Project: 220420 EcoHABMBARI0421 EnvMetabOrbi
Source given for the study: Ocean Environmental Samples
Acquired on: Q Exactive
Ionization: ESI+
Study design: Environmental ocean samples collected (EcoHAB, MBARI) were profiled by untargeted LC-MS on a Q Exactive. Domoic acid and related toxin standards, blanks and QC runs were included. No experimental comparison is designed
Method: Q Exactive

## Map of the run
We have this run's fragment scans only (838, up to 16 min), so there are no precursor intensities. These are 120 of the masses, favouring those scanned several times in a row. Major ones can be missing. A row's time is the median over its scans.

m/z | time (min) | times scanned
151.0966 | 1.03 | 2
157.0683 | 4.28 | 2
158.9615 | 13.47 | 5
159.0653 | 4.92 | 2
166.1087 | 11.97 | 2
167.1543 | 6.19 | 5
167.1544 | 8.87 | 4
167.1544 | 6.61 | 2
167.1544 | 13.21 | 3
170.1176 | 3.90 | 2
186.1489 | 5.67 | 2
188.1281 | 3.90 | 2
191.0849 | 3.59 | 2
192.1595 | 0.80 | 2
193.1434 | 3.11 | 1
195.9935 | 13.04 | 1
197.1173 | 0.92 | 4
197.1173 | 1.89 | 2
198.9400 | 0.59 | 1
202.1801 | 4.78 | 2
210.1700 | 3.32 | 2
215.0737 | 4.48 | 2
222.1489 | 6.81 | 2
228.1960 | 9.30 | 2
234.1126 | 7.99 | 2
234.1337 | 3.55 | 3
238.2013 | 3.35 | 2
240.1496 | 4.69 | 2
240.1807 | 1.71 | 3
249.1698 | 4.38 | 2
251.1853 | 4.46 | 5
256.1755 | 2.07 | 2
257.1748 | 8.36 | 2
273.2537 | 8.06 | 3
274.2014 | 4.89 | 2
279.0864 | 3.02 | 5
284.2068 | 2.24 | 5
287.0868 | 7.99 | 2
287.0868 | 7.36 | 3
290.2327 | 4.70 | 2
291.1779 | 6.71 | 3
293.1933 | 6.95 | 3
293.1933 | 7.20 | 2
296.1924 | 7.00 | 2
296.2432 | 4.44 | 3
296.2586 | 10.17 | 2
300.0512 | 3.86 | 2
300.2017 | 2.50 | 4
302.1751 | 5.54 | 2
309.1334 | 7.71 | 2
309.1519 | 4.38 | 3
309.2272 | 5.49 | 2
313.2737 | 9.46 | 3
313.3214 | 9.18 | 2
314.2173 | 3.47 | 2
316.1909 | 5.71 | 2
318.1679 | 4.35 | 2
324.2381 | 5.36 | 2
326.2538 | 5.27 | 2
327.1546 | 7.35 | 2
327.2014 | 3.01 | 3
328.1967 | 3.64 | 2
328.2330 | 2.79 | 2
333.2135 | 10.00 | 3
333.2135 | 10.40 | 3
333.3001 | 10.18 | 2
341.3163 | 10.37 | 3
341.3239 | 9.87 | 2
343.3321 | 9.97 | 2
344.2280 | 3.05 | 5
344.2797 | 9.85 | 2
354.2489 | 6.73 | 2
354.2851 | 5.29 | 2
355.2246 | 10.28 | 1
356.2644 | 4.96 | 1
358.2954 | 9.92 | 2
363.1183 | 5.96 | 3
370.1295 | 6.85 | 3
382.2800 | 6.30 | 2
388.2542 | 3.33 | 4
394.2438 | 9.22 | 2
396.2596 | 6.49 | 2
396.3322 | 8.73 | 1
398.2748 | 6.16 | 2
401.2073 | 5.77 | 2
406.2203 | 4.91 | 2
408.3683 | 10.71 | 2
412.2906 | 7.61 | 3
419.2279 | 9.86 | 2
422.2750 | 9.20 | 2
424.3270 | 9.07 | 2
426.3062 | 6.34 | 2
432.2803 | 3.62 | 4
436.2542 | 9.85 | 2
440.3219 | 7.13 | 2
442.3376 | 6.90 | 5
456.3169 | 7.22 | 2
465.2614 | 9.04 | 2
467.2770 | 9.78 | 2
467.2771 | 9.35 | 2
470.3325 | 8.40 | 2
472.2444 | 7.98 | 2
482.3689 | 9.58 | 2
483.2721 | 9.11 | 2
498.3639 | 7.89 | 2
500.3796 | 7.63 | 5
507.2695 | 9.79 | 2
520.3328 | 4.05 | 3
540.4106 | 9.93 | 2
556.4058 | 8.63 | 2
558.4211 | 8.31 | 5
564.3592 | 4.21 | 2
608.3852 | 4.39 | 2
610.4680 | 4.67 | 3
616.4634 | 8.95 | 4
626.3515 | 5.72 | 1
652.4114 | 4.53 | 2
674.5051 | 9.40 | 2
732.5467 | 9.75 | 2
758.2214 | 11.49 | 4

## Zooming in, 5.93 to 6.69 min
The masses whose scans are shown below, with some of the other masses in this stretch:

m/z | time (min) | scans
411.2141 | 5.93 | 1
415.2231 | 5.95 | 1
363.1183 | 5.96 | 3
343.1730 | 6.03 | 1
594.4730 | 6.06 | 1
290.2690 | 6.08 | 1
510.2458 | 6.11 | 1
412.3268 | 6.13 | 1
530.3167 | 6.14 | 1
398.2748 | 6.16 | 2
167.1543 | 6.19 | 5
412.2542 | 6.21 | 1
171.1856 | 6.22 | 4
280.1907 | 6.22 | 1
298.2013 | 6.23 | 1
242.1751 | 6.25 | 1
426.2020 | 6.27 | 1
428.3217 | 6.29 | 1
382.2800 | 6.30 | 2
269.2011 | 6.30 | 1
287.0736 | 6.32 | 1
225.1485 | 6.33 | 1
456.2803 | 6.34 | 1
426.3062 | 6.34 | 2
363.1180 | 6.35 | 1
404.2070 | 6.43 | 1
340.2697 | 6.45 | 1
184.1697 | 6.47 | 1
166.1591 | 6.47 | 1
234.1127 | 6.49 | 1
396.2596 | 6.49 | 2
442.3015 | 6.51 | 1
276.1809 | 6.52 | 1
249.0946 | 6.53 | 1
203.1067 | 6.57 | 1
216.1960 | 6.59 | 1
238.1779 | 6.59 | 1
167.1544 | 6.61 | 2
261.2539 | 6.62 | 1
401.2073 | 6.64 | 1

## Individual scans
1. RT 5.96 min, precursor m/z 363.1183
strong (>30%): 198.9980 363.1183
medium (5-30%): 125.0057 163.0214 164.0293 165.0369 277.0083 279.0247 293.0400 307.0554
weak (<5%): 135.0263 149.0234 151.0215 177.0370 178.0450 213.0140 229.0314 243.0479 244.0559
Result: Mass differences fit C4H8 to 307.0554. Tentative formulas, best first: C20H24ClO2S+, score 0.33. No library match.

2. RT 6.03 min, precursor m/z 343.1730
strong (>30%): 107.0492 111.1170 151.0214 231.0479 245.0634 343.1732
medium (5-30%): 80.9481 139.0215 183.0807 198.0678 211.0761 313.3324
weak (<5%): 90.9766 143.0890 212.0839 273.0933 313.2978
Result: Tentative formulas, best first: C21H27O2S+, score 0.79; C15H28NaO7+, score 0.17. Assuming C21H27O2S+: assigned ions: 245.0634 C14H13O2S+, 231.0479 C13H11O2S+, 211.0761 C14H11O2+, 183.0807 C13H11O+, 151.0214 C8H7OS+, 143.0890 C8H15S+, 139.0215 C7H7OS+, 111.1170 C8H15+, 107.0492 C7H7O+. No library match.

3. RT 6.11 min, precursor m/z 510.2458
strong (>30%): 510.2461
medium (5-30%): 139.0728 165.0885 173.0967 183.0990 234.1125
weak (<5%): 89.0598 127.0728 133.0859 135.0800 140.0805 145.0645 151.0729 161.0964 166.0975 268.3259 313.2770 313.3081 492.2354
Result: Ion formula probably C25H32N7O5+.
Assigned peaks: 135.0800 C9H11O+; 145.0645 C10H9O+; 161.0964 C11H13O+; 165.0885 C6H9N6+; 166.0975 C8H12N3O+; 173.0967 C12H13O+; 183.0990 C6H11N6O+; 234.1125 C13H16NO3+; 492.2354 C25H30N7O4+ (loss of H2O); 510.2461 precursor
Chance of each structure for C25H31N7O5 [M+H]+: CC(C)(c1ccc(OCC(O)CNc2nc(N)nc(N)n2)cc1)c1ccc(OCC2CNC(=O)O2)cc1 (in silico): 0.19; not listed: 0.81

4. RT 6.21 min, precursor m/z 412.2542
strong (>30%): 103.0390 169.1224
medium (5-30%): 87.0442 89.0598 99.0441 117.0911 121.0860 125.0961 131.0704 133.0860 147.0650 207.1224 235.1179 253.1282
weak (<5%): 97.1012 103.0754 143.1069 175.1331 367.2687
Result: C18H38NO9+; most likely C18H34O9 as [M+NH4]+. No structure assigned.
Assigned peaks: 87.0442 C4H7O2+; 89.0598 C4H9O2+; 99.0441 C5H7O2+; 103.0390 C4H7O3+; 117.0911 C6H13O2+; 121.0860 C5H13O3+; 125.0961 C8H13O+; 131.0704 C6H11O3+; 133.0860 C6H13O3+; 147.0650 C6H11O4+; 169.1224 C10H17O2+; 207.1224 C9H19O5+; 235.1179 C10H19O6+ (loss of C8H19NO3); 253.1282 C10H21O7+ (loss of C8H17NO2)

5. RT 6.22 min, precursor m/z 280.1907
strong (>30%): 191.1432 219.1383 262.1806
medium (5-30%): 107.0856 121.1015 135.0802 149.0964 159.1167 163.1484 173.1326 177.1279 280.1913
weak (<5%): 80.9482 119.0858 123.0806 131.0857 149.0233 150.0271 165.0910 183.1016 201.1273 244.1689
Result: The ion is C16H26NO3+.
Assigned peaks: 107.0856 C8H11+ (loss of C8H15NO3); 119.0858 C9H11+ (loss of C7H15NO3); 121.1015 C9H13+ (loss of C7H13NO3); 123.0806 C8H11O+ (loss of C8H15NO2); 135.0802 C9H11O+ (loss of C7H15NO2); 149.0964 C10H13O+ (loss of C6H13NO2); 159.1167 C12H15+ (loss of C4H11NO3); 163.1484 C12H19+ (loss of C4H7NO3); 165.0910 C10H13O2+ (loss of C6H13NO); 173.1326 C13H17+ (loss of C3H9NO3); 177.1279 C12H17O+ (loss of C4H9NO2); 191.1432 C13H19O+ (loss of C3H7NO2); 201.1273 C14H17O+; 219.1383 C14H19O2+ (loss of C2H7NO); 262.1806 C16H24NO2+ (loss of H2O); 280.1913 precursor

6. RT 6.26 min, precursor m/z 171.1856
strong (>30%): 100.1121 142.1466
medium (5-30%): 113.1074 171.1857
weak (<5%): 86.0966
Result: C10H23N2+; most likely C10H22N2 as [M+H]+. No structure assigned.
Assigned peaks: 86.0966 C5H12N+ (loss of C5H11N); 100.1121 C6H14N+ (loss of C4H9N); 113.1074 C6H13N2+ (loss of C4H10); 171.1857 precursor
Chance of each structure for C10H22N2 [M+H]+: N,N,N',N'-tetraethylethene-1,2-diamine, CCN(C=CN(CC)CC)CC: 0.17; not listed: 0.83

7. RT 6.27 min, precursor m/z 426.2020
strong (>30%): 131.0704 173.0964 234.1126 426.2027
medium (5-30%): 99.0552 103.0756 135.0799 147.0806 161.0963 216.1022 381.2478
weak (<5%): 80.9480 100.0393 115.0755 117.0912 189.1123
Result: The ion is C23H28N3O5+.
Assigned peaks: 99.0552 C4H7N2O+; 100.0393 C4H6NO2+; 103.0756 C5H11O2+; 117.0912 C6H13O2+; 131.0704 C6H11O3+; 135.0799 C9H11O+; 147.0806 C10H11O+; 161.0963 C11H13O+; 173.0964 C12H13O+; 216.1022 C13H14NO2+; 234.1126 C13H16NO3+ (loss of C10H12N2O2); 426.2027 precursor

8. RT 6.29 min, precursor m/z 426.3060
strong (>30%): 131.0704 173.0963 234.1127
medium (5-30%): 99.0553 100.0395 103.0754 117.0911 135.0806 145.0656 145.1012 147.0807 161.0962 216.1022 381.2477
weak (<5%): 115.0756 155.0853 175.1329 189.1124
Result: Tentative formulas, best first: C20H44NO8+, score 0.67. Assuming C20H44NO8+: fragments: 381.2477 C18H37O8+, 189.1124 C9H17O4+, 173.0963 C12H13O+, 161.0962 C11H13O+, 147.0807 C10H11O+, 145.1012 C11H13+, 145.0656 C10H9O+, 135.0806 C9H11O+, 131.0704 C6H11O3+, 117.0911 C6H13O2+, 103.0754 C5H11O2+. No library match.

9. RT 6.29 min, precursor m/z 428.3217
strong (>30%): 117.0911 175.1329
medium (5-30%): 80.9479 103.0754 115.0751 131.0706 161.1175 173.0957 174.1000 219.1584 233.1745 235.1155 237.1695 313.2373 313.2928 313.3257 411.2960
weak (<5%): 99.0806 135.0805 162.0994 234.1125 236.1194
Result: Mass differences fit NH3 to 411.2960. Low-mass fragments fit 161.1175 C8H17O3+, 131.0706 C6H11O3+, 117.0911 C6H13O2+, 115.0751 C6H11O2+, 103.0754 C5H11O2+. Formula: undetermined. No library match.

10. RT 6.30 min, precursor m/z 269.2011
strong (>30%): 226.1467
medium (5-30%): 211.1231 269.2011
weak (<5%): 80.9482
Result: C18H25N2+; most likely C18H24N2 as [M+H]+. No structure assigned.
Assigned peaks: 211.1231 C14H15N2+ (loss of C4H10); 226.1467 C15H18N2+•; 269.2011 precursor
Chance of each structure for C18H24N2 [M+H]+: 4-N-phenyl-1-N,4-N-di(propan-2-yl)benzene-1,4-diamine, CC(C)Nc1ccc(N(c2ccccc2)C(C)C)cc1: 0.22; N-propan-2-yl-4-[4-(propan-2-ylamino)phenyl]aniline, CC(C)Nc1ccc(-c2ccc(NC(C)C)cc2)cc1: 0.03; not listed: 0.75

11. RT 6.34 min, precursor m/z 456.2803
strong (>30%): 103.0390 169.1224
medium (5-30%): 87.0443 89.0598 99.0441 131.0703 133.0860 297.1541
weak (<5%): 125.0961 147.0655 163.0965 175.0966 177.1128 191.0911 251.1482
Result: C20H42NO10+; most likely C20H38O10 as [M+NH4]+. No structure assigned.
Assigned peaks: 87.0443 C4H7O2+; 89.0598 C4H9O2+; 99.0441 C5H7O2+; 103.0390 C4H7O3+; 125.0961 C8H13O+; 131.0703 C6H11O3+; 133.0860 C6H13O3+; 147.0655 C6H11O4+; 169.1224 C10H17O2+; 177.1128 C8H17O4+; 251.1482 C11H23O6+; 297.1541 C12H25O8+ (loss of C8H17NO2)

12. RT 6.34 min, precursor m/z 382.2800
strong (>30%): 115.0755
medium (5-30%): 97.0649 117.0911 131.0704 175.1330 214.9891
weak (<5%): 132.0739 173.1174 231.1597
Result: C18H40NO7+; most likely C18H36O7 as [M+NH4]+. No structure assigned. Class: Organooxygen compounds.
Assigned peaks: 97.0649 C6H9O+; 115.0755 C6H11O2+; 117.0911 C6H13O2+; 131.0704 C6H11O3+; 173.1174 C9H17O3+; 175.1330 C9H19O3+
Chance of each structure for C18H36O7 [M+NH4]+: CC(O)COC(C)COC(C)COC(C)COC(C)COCC1CO1 (in silico): 0.07; CC(O)COC(C)COCC(C)OCC(C)OCC1COC(C)(C)O1: 0.04; CC(=O)COCC(C)OCC(C)OCC(C)OCC(C)OCC(C)O (in silico): 0.03; not listed: 0.86

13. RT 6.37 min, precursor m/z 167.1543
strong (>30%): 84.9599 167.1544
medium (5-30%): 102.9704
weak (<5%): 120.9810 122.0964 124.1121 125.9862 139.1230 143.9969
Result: Ion formula probably C10H19N2+. This spectrum alone may not be enough to confirm it.

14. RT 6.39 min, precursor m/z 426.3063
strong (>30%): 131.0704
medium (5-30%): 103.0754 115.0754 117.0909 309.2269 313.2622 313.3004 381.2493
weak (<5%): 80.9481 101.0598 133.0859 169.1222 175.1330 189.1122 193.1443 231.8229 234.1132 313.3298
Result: Mass differences fit C2H7N to 381.2493. Tentative formulas, best first: C20H44NO8+, score 0.58. Assuming C20H44NO8+: assigned ions: 381.2493 C18H37O8+, 309.2269 C15H33O6+, 175.1330 C9H19O3+, 169.1222 C10H17O2+, 133.0859 C6H13O3+, 131.0704 C6H11O3+, 117.0909 C6H13O2+, 115.0754 C6H11O2+, 103.0754 C5H11O2+, 101.0598 C5H9O2+. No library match.

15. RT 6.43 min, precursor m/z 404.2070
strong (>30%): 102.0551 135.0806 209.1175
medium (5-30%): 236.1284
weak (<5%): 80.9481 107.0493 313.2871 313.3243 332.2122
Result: C22H30NO6+; most likely C22H29NO6 as [M+H]+. No structure assigned. Class: Benzene and substituted derivatives.
Assigned peaks: 102.0551 C4H8NO2+; 135.0806 C9H11O+; 209.1175 C12H17O3+ (loss of C10H13NO3); 236.1284 C13H18NO3+ (loss of C9H12O3)

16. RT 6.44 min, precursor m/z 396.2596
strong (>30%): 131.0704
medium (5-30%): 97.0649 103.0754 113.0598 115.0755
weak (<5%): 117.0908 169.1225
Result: Ion formula probably C18H38NO8+.
Assigned peaks: 97.0649 C6H9O+; 103.0754 C5H11O2+; 113.0598 C6H9O2+; 115.0755 C6H11O2+; 131.0704 C6H11O3+; 169.1225 C10H17O2+

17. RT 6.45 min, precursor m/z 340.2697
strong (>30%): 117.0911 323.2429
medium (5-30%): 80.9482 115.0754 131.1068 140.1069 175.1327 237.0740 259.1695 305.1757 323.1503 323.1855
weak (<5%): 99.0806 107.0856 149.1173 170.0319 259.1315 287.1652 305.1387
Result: C16H38NO6+; most likely C16H34O6 as [M+NH4]+. No structure assigned.
Assigned peaks: 99.0806 C6H11O+; 115.0754 C6H11O2+; 117.0911 C6H13O2+; 131.1068 C7H15O2+; 175.1327 C9H19O3+; 323.2429 C16H35O6+ (loss of NH3)
Chance of each structure for C16H34O6 [M+NH4]+: COCC(C)OCC(C)OCC(C)OCC(C)OCC(C)O: 0.17; COCCCOCCCOCCCOCCCOCCCO (in silico): 0.14; COC(C)COC(C)COC(C)COC(C)COC(C)CO: 0.12; not listed: 0.57

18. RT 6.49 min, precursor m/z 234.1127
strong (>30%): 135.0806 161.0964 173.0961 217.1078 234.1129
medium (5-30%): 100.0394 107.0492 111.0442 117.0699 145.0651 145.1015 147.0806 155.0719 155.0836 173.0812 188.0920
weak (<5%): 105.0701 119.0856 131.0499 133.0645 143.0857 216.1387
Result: C13H16NO3+; most likely C13H15NO3 as [M+H]+. No structure assigned.
Assigned peaks: 100.0394 C4H6NO2+ (loss of C9H10O); 105.0701 C8H9+ (loss of C5H7NO3); 107.0492 C7H7O+ (loss of C6H9NO2); 111.0442 C6H7O2+ (loss of C7H9NO); 117.0699 C9H9+ (loss of C4H7NO3); 133.0645 C9H9O+ (loss of C4H7NO2); 135.0806 C9H11O+ (loss of C4H5NO2); 143.0857 C11H11+ (loss of C2H5NO3); 145.0651 C10H9O+ (loss of C3H7NO2); 145.1015 C11H13+ (loss of C2H3NO3); 147.0806 C10H11O+ (loss of C3H5NO2); 161.0964 C11H13O+ (loss of C2H3NO2); 173.0961 C12H13O+ (loss of CH3NO2); 234.1129 precursor

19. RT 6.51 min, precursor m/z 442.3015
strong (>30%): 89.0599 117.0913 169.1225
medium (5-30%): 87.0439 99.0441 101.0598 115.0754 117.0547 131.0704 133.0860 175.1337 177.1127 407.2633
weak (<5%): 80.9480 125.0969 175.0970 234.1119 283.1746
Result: C20H44NO9+; most likely C20H40O9 as [M+NH4]+. No structure assigned.
Assigned peaks: 87.0439 C4H7O2+; 89.0599 C4H9O2+; 99.0441 C5H7O2+; 101.0598 C5H9O2+; 115.0754 C6H11O2+; 117.0547 C5H9O3+; 117.0913 C6H13O2+; 131.0704 C6H11O3+; 133.0860 C6H13O3+; 169.1225 C10H17O2+; 175.0970 C8H15O4+; 175.1337 C9H19O3+; 177.1127 C8H17O4+; 234.1119 C13H16NO3+; 407.2633 C20H39O8+ (loss of H2O + NH3)

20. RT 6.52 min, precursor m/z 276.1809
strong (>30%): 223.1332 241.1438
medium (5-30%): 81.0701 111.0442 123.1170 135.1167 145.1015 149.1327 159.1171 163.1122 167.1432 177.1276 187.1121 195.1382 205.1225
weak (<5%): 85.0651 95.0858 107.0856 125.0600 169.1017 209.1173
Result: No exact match. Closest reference: 4-Oxododecanedioic acid, O=C(O)CCCCCCCC(=O)CCC(=O)O ([M+NH4]+ 262.1649), shifted by +14.0157 (+CH2). (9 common, 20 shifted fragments) Likely C13H22O5, observed as [M+NH4]+. Likely change: one more CH2 (methylated form or homolog). The formula is firmer than the structure.
Assigned peaks: 85.0651 C5H9O+ (loss of C8H17NO4); 95.0858 C7H11+ (loss of C6H15NO5); 107.0856 C8H11+; 111.0442 C6H7O2+; 123.1170 C9H15+ (loss of C4H11NO5); 125.0600 C7H9O2+; 135.1167 C10H15+; 145.1015 C11H13+; 149.1327 C11H17+; 159.1171 C12H15+; 163.1122 C11H15O+; 167.1432 C11H19O+ (loss of C2H7NO4); 177.1276 C12H17O+; 187.1121 C13H15O+; 195.1382 C12H19O2+; 205.1225 C13H17O2+; 209.1173 C12H17O3+; 223.1332 C13H19O3+ (loss of 2 H2O + NH3); 241.1438 C13H21O4+ (loss of H2O + NH3)

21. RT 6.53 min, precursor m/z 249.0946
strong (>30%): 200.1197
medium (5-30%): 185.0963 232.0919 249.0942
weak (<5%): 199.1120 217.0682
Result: Probably not a sample metabolite as such: calcium adduct ion, CaC8H21N2O2S+.

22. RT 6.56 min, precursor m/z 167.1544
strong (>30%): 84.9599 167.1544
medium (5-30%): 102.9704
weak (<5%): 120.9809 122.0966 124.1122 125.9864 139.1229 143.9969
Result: Ion formula probably C10H19N2+. This spectrum alone may not be enough to confirm it.

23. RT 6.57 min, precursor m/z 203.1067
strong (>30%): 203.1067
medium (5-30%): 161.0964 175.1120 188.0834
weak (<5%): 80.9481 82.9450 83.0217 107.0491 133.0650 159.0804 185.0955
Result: The ion is C13H15O2+.
Assigned peaks: 107.0491 C7H7O+ (loss of C6H8O); 133.0650 C9H9O+ (loss of C4H6O); 161.0964 C11H13O+ (loss of C2H2O); 175.1120 C12H15O+ (loss of CO); 185.0955 C13H13O+ (loss of H2O); 188.0834 C12H12O2+•; 203.1067 precursor

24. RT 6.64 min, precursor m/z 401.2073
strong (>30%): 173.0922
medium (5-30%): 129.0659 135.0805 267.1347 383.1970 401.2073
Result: C22H29N2O5+; most likely C22H28N2O5 as [M+H]+. No structure assigned.
Assigned peaks: 129.0659 C5H9N2O2+; 135.0805 C9H11O+; 173.0922 C7H13N2O3+; 267.1347 C13H19N2O4+ (loss of C9H10O); 383.1970 C22H27N2O4+ (loss of H2O); 401.2073 precursor

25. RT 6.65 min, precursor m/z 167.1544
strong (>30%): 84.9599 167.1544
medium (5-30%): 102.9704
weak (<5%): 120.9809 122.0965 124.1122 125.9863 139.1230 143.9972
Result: Ion formula probably C10H19N2+. This spectrum alone may not be enough to confirm it.

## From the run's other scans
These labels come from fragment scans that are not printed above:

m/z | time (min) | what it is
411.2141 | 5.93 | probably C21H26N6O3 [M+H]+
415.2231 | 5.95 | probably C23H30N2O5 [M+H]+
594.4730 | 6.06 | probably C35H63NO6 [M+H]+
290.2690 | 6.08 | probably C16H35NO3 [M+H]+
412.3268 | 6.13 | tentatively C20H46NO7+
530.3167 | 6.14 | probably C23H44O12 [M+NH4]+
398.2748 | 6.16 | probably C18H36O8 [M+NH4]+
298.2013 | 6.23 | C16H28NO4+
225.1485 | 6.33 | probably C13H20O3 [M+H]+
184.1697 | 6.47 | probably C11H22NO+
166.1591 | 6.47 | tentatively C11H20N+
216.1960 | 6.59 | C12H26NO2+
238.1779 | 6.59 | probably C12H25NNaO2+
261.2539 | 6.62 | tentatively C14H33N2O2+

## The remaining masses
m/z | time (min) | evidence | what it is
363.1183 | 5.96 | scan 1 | unlabelled
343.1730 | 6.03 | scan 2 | unlabelled
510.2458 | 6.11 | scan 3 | tentatively C25H32N7O5+
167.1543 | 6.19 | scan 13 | tentatively C10H19N2+
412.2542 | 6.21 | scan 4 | probably C18H34O9 [M+NH4]+
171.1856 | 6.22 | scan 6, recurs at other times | probably C10H22N2 [M+H]+ (perhaps background, or a peak's tail)
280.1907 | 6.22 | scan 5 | C16H26NO3+
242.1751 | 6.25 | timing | probably [M+NH4]+ of the molecule that gives 225.1485 (C13H20O3)
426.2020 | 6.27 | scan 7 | C23H28N3O5+
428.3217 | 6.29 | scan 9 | unlabelled
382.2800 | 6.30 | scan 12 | probably C18H36O7 [M+NH4]+
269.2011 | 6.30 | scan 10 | probably C18H24N2 [M+H]+
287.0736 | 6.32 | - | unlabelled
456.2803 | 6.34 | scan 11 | probably C20H38O10 [M+NH4]+
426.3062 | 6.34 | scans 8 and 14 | unlabelled
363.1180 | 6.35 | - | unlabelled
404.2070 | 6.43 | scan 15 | probably C22H29NO6 [M+H]+
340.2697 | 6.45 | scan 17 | probably C16H34O6 [M+NH4]+
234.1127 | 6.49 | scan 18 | probably C13H15NO3 [M+H]+
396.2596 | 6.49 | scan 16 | tentatively C18H38NO8+
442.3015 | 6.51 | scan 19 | probably C20H40O9 [M+NH4]+
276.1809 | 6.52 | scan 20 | probably C13H22O5 [M+NH4]+
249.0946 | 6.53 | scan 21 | probably a calcium adduct ion
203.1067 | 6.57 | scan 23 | C13H15O2+
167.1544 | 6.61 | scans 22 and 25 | tentatively C10H19N2+
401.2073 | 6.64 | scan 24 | probably C22H28N2O5 [M+H]+

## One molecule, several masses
- At 6.33 min, 2 masses probably come from one molecule, C13H20O3: 225.1485 [M+H]+ and 242.1751 [M+NH4]+.